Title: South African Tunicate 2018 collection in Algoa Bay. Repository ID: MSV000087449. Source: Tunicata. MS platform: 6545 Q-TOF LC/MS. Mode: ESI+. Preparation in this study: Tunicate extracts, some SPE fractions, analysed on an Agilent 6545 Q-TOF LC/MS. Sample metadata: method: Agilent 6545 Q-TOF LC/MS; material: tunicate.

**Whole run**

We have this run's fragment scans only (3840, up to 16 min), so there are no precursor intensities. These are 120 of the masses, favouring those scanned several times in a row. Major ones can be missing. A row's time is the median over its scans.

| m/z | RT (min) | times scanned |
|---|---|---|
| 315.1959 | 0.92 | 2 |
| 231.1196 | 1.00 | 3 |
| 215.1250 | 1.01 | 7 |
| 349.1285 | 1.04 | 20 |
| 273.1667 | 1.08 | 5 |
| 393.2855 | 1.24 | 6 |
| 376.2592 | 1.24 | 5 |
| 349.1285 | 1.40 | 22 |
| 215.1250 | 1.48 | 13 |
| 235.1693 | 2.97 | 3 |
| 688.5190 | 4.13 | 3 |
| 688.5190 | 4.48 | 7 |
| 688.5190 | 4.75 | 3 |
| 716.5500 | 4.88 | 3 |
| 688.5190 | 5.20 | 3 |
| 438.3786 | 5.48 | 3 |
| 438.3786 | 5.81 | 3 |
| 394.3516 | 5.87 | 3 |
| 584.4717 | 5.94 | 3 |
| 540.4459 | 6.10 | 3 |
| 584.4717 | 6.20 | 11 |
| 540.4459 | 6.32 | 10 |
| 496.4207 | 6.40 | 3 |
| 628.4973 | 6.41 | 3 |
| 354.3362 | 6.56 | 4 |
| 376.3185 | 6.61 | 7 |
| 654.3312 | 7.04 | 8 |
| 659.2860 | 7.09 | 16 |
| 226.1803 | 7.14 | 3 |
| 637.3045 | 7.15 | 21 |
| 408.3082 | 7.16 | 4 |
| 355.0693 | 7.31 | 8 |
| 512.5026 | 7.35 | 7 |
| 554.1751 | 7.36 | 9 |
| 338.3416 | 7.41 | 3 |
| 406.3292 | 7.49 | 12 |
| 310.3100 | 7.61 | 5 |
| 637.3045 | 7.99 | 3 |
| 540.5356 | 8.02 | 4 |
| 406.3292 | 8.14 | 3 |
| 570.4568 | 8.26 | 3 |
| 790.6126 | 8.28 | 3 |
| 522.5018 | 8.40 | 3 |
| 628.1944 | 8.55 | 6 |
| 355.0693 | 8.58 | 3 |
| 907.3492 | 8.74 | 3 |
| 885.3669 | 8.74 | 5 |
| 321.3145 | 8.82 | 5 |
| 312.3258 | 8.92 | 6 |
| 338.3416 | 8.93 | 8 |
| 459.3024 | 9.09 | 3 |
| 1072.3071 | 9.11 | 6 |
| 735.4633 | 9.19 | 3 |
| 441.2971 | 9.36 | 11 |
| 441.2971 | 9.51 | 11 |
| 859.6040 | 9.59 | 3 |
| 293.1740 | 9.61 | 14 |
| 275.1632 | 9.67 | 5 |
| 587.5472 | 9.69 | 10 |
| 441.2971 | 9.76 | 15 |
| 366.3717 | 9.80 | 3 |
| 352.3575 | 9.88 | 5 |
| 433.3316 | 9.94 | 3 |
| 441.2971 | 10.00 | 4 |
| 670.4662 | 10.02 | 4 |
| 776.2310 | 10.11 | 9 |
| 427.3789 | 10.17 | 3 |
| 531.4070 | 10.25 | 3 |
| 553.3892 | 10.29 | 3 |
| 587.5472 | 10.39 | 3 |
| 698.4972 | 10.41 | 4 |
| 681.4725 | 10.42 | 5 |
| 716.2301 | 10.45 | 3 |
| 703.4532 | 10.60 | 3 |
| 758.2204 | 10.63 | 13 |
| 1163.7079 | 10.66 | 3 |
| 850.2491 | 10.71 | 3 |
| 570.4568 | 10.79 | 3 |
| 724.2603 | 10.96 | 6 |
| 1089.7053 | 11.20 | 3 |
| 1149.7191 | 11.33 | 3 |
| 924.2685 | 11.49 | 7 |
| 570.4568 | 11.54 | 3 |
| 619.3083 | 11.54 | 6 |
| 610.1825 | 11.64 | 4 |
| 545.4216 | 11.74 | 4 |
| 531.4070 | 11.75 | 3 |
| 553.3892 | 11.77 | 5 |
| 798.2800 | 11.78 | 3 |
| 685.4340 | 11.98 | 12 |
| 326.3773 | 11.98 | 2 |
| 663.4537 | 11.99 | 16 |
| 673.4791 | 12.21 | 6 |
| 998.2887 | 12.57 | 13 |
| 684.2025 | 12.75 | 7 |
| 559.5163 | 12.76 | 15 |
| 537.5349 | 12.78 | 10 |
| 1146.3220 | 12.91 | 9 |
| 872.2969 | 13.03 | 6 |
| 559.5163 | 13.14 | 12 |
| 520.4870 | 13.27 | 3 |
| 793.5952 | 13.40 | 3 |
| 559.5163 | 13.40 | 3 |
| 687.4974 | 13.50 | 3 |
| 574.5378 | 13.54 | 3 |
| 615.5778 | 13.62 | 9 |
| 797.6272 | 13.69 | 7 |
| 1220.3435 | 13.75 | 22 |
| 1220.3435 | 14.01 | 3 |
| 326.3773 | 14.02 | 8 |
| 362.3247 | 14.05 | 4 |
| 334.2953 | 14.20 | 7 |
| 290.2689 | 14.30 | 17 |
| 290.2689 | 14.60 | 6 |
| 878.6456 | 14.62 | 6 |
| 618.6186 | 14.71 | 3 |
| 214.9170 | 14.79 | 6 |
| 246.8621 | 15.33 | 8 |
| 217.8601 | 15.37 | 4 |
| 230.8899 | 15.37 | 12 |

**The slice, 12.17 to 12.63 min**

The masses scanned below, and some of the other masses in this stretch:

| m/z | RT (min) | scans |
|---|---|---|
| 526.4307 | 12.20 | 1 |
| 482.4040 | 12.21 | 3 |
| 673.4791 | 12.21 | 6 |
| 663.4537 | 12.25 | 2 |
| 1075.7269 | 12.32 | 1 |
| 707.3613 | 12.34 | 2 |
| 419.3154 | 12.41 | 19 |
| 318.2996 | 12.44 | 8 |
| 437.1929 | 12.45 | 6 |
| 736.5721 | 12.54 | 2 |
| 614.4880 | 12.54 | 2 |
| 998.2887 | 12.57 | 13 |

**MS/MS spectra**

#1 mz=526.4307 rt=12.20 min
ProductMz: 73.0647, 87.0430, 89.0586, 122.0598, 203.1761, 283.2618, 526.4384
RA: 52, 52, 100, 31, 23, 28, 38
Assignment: Tentative composition C27H60NO8+. This scan alone may not settle the call.

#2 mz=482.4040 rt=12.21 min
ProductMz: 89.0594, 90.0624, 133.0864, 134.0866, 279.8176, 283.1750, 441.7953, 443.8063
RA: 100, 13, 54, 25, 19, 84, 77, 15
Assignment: C25H56NO7+; most likely C25H52O7 as [M+NH4]+. No structure assigned. Likely class: Organooxygen compounds.
Peak assignments: 283.1750 = C12H27O7+

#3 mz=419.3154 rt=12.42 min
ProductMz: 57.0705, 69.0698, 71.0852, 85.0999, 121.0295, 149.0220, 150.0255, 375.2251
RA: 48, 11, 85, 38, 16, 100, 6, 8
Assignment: Composition C26H43O4+; not identified further. This scan alone may not settle the call.

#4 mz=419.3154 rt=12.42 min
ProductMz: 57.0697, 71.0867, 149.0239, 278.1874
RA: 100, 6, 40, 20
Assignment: C26H43O4+; most likely C26H42O4 as [M+H]+. No structure assigned. Likely class: Benzene and substituted derivatives.
Ranked candidates for C26H42O4 [M+H]+: Diisononyl phthalate, CC(C)CCCCCCOC(=O)c1ccccc1C(=O)OCCCCCCC(C)C: 0.26 | Bis(3,5,5-trimethylhexyl) phthalate, CC(CCOC(=O)c1ccccc1C(=O)OCCC(C)CC(C)(C)C)CC(C)(C)C: 0.07 | CC(C)CCCCCCCOC(=O)c1ccccc1C(=O)OCCCCCC(C)C: 0.05 | bis(4,5,5-trimethylhexyl) benzene-1,2-dicarboxylate, CC(CCCOC(=O)c1ccccc1C(=O)OCCCC(C)C(C)(C)C)C(C)(C)C: 0.04 | bis(2,6-dimethylheptyl) benzene-1,2-dicarboxylate, CC(C)CCCC(C)COC(=O)c1ccccc1C(=O)OCC(C)CCCC(C)C: 0.04 | none of these: 0.54
Peak assignments: 278.1874 = C17H26O3+• | 149.0239 = C8H5O3+ | 57.0697 = C4H9+

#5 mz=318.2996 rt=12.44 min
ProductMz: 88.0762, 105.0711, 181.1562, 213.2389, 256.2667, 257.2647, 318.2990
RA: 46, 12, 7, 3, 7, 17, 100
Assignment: Tentative composition C18H40NO3+.
Peak assignments: 318.2990 = C18H40NO3+ (precursor) | 88.0762 = C4H10NO+

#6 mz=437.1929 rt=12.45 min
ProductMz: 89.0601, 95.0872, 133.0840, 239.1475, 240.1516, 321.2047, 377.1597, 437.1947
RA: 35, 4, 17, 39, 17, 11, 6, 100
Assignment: Tentative composition C24H30NaO6+. This scan alone may not settle the call.
Peak assignments: 437.1947 = C24H30NaO6+ (precursor) | 239.1475 = C10H23O6+

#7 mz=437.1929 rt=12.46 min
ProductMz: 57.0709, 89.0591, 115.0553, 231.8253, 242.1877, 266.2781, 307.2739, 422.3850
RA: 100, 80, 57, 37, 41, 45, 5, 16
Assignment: Tentative composition C24H30NaO6+. This scan alone may not settle the call.

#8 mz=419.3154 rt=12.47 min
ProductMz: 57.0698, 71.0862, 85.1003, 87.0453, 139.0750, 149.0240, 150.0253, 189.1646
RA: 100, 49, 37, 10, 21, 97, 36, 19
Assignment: Tentative formulas, best first: C26H43O4+, score 0.89. If C26H43O4+: fragment formulas: 189.1646 C14H21+, 149.0240 C8H5O3+, 139.0750 C8H11O2+, 85.1003 C6H13+, 71.0862 C5H11+, 57.0698 C4H9+. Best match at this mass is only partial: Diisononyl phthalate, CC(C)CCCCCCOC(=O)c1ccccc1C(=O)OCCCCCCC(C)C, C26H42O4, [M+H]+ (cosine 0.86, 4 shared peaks).

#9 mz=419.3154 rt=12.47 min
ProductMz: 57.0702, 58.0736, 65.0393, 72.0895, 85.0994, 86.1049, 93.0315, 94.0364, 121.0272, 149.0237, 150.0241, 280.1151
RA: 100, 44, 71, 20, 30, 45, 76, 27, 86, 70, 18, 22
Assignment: Composition C26H43O4+; not identified further. This scan alone may not settle the call.

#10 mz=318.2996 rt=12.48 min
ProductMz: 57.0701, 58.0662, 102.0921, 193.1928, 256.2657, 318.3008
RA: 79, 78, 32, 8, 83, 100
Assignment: Tentative composition C18H40NO3+.

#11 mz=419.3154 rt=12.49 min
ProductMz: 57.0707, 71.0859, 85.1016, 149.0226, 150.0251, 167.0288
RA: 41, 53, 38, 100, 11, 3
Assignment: Tentative formulas, best first: C26H43O4+, score 0.89. If C26H43O4+: fragment formulas: 149.0226 C8H5O3+, 85.1016 C6H13+, 71.0859 C5H11+, 57.0707 C4H9+. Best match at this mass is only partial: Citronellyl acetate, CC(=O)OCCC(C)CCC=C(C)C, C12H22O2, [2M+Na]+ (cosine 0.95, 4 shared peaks).

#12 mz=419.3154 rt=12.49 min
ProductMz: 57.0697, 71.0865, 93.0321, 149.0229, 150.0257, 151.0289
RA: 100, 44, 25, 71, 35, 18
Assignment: C26H43O4+; most likely C26H42O4 as [M+H]+. No structure assigned. Likely class: Benzene and substituted derivatives. This scan alone may not settle the call.
Peak assignments: 149.0229 = C8H5O3+ | 57.0697 = C4H9+

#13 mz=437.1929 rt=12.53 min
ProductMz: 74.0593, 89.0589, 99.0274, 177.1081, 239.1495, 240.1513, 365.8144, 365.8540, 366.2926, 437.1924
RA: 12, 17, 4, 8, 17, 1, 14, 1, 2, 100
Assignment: Tentative composition C24H30NaO6+. This scan alone may not settle the call.

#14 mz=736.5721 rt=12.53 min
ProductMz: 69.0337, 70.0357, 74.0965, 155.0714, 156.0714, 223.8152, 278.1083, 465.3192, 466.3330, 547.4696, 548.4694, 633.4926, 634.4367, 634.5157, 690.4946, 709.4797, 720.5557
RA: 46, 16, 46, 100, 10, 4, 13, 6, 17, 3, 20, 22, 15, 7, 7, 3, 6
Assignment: Small ions: 74.0965 C4H12N+, 69.0337 C4H5O+. Formula: undetermined. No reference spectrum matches.

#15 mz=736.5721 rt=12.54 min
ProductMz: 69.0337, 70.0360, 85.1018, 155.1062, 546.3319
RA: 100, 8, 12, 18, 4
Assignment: Tentative composition C43H78NO8+.
Peak assignments: 155.1062 = C9H15O2+ | 85.1018 = C6H13+ | 69.0337 = C4H5O+

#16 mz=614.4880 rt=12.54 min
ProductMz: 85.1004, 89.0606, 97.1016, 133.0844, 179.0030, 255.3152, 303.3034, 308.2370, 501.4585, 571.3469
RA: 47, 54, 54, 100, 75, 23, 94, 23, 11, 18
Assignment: Small ions: 97.1016 C7H13+, 85.1004 C6H13+. Formula: undetermined. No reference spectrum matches.

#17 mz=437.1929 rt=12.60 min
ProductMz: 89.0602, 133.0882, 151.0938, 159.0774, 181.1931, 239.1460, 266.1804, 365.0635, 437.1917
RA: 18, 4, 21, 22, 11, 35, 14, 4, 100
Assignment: Tentative composition C24H30NaO6+. This scan alone may not settle the call.

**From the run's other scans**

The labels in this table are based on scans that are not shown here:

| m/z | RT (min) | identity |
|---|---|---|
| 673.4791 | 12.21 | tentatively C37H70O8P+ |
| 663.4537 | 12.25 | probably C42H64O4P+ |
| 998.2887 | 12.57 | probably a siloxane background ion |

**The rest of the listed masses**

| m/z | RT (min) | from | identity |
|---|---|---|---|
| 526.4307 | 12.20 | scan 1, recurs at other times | tentatively C27H60NO8+ (perhaps background, or a peak's tail) |
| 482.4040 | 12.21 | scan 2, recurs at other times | probably C25H52O7 [M+NH4]+ (perhaps background, or a peak's tail) |
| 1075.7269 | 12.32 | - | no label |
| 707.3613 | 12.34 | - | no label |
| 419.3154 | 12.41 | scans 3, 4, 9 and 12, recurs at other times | probably C26H42O4 [M+H]+ (perhaps background, or a peak's tail) |
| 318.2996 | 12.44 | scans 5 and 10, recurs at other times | tentatively C18H40NO3+ (perhaps background, or a peak's tail) |
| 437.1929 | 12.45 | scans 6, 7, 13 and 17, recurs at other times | tentatively C24H30NaO6+ (perhaps background, or a peak's tail) |
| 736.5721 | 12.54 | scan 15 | tentatively C43H78NO8+ |
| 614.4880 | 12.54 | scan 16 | no label |